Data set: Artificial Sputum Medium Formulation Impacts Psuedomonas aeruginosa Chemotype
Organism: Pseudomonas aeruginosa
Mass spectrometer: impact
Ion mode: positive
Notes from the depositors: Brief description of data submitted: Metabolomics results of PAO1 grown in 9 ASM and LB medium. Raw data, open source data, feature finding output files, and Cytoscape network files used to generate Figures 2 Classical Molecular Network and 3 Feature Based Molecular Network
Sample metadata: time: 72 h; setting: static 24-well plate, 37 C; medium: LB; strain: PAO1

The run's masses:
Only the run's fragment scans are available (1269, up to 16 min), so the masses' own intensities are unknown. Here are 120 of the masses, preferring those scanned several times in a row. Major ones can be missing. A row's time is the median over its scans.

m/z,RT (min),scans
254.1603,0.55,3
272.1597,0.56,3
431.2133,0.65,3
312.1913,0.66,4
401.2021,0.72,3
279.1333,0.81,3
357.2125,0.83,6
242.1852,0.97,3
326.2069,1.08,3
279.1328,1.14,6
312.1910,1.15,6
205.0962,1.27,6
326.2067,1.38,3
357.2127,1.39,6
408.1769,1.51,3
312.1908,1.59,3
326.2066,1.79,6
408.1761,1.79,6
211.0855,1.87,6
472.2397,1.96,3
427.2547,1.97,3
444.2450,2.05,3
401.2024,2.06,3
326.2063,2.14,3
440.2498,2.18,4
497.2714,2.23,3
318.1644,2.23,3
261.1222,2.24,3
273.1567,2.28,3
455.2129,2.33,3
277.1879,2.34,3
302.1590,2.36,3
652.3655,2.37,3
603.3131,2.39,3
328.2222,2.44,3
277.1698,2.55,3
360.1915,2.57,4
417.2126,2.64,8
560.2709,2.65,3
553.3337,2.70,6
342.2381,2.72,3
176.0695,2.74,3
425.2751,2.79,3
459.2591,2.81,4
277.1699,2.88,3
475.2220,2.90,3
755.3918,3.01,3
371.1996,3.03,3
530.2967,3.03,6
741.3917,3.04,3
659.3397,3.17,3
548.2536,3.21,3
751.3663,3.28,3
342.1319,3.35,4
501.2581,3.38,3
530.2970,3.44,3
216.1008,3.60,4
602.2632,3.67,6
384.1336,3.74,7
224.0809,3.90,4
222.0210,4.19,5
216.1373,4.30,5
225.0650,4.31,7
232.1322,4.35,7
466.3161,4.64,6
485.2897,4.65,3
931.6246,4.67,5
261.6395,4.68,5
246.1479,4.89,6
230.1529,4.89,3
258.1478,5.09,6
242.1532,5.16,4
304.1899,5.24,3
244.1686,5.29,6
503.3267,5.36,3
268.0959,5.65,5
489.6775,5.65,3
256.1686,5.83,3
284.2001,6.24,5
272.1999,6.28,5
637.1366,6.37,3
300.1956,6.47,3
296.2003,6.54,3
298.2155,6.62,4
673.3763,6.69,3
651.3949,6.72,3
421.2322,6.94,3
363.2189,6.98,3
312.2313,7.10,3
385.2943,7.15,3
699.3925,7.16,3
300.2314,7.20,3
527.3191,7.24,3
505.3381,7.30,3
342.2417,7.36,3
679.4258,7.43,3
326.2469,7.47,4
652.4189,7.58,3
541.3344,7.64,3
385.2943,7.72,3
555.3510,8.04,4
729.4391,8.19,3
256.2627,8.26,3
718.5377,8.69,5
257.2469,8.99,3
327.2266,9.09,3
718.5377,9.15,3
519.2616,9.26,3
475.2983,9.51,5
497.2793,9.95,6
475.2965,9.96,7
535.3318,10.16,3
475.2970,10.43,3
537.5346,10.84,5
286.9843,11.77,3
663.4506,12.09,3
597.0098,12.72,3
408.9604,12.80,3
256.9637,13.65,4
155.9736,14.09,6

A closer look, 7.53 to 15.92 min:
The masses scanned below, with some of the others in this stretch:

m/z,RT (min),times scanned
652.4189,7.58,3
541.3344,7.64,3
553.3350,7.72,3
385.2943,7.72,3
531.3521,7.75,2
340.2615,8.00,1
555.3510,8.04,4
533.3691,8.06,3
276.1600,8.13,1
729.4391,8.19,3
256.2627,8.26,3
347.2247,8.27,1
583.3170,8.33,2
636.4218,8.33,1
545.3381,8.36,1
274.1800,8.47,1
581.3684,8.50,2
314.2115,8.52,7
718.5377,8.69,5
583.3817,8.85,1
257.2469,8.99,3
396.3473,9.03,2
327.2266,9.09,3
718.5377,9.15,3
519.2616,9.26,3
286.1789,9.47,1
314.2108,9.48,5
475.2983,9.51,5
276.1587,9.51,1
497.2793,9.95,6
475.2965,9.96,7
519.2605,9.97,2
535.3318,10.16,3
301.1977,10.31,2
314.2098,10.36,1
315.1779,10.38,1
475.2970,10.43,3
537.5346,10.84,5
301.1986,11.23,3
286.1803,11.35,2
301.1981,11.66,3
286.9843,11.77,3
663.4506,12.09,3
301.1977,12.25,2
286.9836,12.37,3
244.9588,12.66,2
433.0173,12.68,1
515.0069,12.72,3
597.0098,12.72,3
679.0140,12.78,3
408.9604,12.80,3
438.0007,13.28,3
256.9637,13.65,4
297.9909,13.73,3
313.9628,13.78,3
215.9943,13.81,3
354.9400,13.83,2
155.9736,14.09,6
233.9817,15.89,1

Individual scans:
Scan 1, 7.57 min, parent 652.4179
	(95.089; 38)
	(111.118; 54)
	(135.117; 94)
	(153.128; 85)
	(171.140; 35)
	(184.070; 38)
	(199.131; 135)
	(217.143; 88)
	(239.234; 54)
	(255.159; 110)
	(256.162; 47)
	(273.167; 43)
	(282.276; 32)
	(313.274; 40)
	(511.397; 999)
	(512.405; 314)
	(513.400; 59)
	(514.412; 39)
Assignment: A weak lead: PE 27:1;O2, C32H62NO10P, [M+H]+.
Annotated peaks: 199.131 C11H19O3+ | 217.143 C11H21O4+ | 255.159 C14H23O4+ | 273.167 C14H25O5+ | 511.397 C30H55O6+ | 512.405 C26H59NO6P+

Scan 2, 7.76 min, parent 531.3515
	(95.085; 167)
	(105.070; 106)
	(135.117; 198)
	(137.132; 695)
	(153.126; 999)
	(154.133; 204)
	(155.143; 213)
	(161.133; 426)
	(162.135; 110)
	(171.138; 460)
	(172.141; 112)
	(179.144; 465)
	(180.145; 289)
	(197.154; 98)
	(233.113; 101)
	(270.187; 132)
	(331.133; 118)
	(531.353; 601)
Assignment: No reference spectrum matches. No confident formula. By mass alone: 171.138 C10H19O2+, 155.143 C10H19O+, 154.133 C8H16N3+, 137.132 C10H17+, 135.117 C10H15+, 105.070 C8H9+, 95.085 C7H11+.

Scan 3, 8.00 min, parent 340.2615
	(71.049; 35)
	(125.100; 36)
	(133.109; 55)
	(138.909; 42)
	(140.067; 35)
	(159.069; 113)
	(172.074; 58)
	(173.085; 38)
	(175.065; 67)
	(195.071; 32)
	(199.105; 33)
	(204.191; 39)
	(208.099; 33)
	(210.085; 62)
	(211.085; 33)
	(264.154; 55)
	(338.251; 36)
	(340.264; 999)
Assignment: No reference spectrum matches. No confident formula. By mass alone: 71.049 C4H7O+.

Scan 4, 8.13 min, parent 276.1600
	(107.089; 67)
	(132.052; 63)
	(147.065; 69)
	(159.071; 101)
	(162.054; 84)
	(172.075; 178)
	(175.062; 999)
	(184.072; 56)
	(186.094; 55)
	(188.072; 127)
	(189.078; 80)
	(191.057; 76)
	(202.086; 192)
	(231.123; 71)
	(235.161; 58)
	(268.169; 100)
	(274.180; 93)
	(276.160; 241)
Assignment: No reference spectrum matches. No confident formula.

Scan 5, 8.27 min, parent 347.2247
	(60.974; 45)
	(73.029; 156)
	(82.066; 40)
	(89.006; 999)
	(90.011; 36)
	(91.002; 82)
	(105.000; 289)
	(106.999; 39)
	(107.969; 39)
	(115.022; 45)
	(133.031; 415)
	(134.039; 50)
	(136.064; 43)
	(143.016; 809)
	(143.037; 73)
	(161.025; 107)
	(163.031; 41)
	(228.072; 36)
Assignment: Tentatively 3-(3-dodecoxy-3-oxopropyl)sulfanylpropanoic acid, CCCCCCCCCCCCOC(=O)CCSCCC(=O)O or a related isomer (C18H34O4S, [M+H]+).
Annotated peaks: 60.974 CHOS+ | 73.029 C3H5O2+ | 89.006 C3H5OS+ | 91.002 C2H3O4+ | 105.000 C3H5O2S+ | 133.031 C5H9O2S+ | 143.016 C6H7O2S+

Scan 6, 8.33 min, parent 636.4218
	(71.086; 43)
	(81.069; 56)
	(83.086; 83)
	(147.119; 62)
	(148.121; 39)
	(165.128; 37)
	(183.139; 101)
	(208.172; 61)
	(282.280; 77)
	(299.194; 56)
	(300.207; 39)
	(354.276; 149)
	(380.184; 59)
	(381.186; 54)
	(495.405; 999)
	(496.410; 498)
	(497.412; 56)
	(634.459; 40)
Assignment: Best ion formula, uncertain: C32H63NO9P+. A better scan would help confirm this.

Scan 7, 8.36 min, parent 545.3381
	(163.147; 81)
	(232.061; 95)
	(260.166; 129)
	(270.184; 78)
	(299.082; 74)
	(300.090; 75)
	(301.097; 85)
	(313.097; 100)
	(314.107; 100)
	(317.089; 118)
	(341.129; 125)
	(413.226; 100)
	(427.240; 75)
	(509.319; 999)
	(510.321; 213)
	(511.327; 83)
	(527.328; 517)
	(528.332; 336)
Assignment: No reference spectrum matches. No confident formula. Losses from the precursor: H2O to 527.328, 2 H2O to 509.319. By mass alone: 163.147 C12H19+.

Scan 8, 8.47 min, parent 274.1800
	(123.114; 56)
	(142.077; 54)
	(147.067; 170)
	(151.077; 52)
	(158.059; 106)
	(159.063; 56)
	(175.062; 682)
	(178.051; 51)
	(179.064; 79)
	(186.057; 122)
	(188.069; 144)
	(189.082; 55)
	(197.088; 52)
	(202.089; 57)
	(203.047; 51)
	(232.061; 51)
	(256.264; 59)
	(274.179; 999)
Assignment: Ion C17H24NO2+, likely [M+H]+ of C17H23NO2; structure open. Class: Quinolines and derivatives. A better scan would help confirm this.
Annotated peaks: 147.067 C9H9NO+• | 158.059 C10H8NO+ | 175.062 C10H9NO2+• | 188.069 C11H10NO2+ | 274.179 precursor
Ranked candidates for C17H23NO2 [M+H]+: 0.10 3-hydroxy-2-octyl-1H-quinolin-4-one, CCCCCCCCc1nc2ccccc2c(O)c1O (in silico) | 0.03 4-hydroxy-3-octyl-1H-quinolin-2-one, CCCCCCCCc1c(O)c2ccccc2[nH]c1=O | 0.87 none of these

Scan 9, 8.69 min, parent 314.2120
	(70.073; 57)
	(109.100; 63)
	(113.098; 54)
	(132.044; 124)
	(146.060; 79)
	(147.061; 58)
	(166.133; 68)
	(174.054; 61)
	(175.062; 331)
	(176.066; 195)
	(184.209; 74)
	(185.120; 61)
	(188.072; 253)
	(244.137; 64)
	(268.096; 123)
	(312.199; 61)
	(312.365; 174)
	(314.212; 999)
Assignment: Likely metal adduct ion. A better scan would help confirm this.

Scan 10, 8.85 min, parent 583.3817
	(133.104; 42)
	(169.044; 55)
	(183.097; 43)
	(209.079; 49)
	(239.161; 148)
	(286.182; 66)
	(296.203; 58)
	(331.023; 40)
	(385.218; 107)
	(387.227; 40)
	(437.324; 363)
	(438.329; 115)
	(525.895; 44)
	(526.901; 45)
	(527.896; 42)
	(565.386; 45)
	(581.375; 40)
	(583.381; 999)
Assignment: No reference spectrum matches. No confident formula. Losses from the precursor: C6H10O4 to 437.324.

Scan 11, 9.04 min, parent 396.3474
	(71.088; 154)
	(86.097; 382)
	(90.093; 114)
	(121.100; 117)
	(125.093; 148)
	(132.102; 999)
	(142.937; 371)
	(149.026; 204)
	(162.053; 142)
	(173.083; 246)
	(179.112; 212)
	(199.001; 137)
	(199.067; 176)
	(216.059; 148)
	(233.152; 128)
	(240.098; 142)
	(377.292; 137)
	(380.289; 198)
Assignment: The ion is C24H46NO3+. A better scan would help confirm this.

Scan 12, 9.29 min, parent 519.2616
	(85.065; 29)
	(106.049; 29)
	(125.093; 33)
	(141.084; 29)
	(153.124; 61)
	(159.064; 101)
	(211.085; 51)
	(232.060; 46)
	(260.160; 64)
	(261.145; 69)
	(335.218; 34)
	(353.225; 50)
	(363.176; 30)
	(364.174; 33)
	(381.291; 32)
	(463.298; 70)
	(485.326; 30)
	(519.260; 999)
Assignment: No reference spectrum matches. No confident formula. By mass alone: 106.049 C3H8NO3+, 85.065 C5H9O+.

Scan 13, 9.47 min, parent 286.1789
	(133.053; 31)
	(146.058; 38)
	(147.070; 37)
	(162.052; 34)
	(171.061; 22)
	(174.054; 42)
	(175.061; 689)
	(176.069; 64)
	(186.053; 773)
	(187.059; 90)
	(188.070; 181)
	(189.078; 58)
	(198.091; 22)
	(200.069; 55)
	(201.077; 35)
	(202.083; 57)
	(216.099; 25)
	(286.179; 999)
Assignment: Ion C18H24NO2+, likely [M+H]+ of C18H23NO2; structure open. A better scan would help confirm this.
Annotated peaks: 174.054 C10H8NO2+ | 175.061 C10H9NO2+• | 176.069 C10H10NO2+ | 186.053 C11H8NO2+ | 188.070 C11H10NO2+ | 200.069 C12H10NO2+ | 286.179 precursor
Ranked candidates for C18H23NO2 [M+H]+: 0.13 1-hydroxy-2-(non-1-en-1-yl)quinolin-4-one, CCCCCCCC=Cc1cc(=O)c2ccccc2n1O | 0.87 none of these

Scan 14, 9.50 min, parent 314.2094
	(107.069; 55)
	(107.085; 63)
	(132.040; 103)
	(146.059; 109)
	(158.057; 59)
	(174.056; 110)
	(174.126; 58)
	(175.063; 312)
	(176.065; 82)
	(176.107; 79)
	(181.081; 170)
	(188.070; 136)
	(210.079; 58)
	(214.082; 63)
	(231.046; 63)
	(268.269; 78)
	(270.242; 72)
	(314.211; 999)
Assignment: Ion C20H28NO2+, likely [M+H]+ of C20H27NO2; structure open.

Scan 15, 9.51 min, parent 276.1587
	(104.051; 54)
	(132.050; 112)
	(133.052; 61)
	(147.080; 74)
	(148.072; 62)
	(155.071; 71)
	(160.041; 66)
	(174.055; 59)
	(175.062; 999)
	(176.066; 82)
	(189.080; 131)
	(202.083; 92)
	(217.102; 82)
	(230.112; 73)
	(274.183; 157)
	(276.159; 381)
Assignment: Ion C16H22NO3+, likely [M+H]+ of C16H21NO3; structure open.
Annotated peaks: 147.080 C10H11O+ | 175.062 C10H9NO2+• | 276.159 precursor
Ranked candidates for C16H21NO3 [M+H]+: 0.15 3-hydroxy-2-(7-hydroxyheptyl)-1H-quinolin-4-one, OCCCCCCCc1nc2ccccc2c(O)c1O (in silico) | 0.85 none of these

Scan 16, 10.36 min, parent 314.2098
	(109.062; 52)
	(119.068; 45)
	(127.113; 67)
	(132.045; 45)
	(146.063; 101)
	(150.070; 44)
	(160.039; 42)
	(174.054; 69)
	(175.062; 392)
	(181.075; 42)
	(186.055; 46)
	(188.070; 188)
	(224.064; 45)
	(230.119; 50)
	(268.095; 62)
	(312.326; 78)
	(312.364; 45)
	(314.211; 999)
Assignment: The ion is C20H28NO2+. A better scan would help confirm this.

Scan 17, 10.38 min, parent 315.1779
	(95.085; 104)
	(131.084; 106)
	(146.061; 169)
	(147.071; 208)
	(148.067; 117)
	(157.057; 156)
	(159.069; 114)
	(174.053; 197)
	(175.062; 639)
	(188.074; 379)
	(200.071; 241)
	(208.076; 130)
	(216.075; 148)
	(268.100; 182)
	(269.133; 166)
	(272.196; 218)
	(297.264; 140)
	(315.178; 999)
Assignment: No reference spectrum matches. No confident formula. By mass alone: 131.084 C10H11+, 95.085 C7H11+.

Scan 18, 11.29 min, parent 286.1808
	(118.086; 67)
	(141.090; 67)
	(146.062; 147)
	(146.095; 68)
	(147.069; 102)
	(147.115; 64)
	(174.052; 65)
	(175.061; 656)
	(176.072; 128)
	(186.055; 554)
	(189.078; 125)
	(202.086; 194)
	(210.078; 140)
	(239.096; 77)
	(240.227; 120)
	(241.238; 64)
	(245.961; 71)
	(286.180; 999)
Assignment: Likely calcium adduct ion: CaC15H29NNa+. A better scan would help confirm this.

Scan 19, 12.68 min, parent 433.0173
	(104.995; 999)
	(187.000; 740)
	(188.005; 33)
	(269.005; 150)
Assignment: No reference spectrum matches. No confident formula.

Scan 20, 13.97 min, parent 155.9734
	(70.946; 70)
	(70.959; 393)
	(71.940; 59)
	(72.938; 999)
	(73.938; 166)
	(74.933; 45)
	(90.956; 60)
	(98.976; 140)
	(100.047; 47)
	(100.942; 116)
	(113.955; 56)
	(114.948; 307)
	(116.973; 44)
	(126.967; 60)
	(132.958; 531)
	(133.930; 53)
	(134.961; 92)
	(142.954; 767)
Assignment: Likely inorganic or metal-containing ion.

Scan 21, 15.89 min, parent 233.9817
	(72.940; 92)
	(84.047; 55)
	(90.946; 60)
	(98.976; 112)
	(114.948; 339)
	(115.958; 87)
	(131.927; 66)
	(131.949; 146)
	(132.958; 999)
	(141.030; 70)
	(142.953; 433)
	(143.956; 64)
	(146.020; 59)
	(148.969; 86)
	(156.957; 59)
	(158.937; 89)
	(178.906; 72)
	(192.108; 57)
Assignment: Likely inorganic or metal-containing ion.

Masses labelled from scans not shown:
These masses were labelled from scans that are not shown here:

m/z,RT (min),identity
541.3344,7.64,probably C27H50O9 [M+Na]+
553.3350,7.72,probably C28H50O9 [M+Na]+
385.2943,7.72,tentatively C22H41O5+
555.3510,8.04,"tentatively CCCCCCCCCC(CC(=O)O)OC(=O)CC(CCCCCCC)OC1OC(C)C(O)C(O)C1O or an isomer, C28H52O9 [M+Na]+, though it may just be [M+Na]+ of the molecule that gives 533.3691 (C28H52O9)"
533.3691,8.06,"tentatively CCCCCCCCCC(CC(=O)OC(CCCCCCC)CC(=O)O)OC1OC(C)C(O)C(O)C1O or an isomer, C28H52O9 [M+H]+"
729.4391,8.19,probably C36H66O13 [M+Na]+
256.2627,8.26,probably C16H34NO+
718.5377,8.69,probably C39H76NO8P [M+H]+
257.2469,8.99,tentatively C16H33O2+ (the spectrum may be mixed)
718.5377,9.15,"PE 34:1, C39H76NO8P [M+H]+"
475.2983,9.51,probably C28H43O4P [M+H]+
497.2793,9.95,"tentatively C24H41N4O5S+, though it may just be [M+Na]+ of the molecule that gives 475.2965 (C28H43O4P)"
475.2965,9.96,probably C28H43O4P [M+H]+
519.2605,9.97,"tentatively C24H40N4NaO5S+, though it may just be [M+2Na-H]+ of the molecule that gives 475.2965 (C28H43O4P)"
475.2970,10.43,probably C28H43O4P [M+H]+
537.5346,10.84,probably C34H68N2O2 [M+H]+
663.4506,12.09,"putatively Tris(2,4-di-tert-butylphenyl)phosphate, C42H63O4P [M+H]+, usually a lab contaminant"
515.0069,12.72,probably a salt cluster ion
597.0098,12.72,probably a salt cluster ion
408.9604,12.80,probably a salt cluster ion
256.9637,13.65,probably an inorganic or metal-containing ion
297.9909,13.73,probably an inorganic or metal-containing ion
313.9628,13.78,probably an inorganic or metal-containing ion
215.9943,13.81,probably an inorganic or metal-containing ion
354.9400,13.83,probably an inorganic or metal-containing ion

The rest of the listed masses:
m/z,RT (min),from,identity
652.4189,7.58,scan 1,"tentatively PE 27:1;O2, C32H62NO10P [M+H]+"
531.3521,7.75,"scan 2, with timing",probably [M+H]+ of the molecule that gives 553.3350 (C28H50O9)
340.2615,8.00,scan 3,no label
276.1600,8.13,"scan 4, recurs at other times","no label (perhaps background, or a peak's tail)"
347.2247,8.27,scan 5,"tentatively 3-(3-dodecoxy-3-oxopropyl)sulfanylpropanoic acid or an isomer, C18H34O4S [M+H]+, usually a lab contaminant"
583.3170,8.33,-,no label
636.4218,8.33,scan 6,tentatively C32H63NO9P+
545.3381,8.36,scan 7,no label
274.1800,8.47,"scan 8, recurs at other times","probably C17H23NO2 [M+H]+ (perhaps background, or a peak's tail)"
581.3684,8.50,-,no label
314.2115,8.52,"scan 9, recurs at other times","probably a metal adduct ion (perhaps background, or a peak's tail)"
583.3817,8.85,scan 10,no label
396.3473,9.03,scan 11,probably C24H46NO3+
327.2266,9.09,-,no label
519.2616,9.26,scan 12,no label
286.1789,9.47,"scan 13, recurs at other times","probably C18H23NO2 [M+H]+ (perhaps background, or a peak's tail)"
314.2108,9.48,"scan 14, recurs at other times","probably C20H27NO2 [M+H]+ (perhaps background, or a peak's tail)"
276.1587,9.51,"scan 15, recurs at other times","probably C16H21NO3 [M+H]+ (perhaps background, or a peak's tail)"
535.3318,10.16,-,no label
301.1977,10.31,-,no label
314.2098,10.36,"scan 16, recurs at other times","probably C20H28NO2+ (perhaps background, or a peak's tail)"
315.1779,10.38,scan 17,no label
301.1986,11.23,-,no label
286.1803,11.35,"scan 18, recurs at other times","probably a calcium adduct ion (perhaps background, or a peak's tail)"
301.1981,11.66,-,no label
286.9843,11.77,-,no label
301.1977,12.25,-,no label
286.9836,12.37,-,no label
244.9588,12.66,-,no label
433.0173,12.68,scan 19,no label
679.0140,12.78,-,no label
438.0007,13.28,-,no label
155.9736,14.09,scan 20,probably an inorganic or metal-containing ion
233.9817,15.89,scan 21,probably an inorganic or metal-containing ion

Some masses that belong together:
- At 7.72 min, 2 masses probably come from one molecule, C28H50O9: 553.3350 [M+Na]+ and 531.3521 [M+H]+.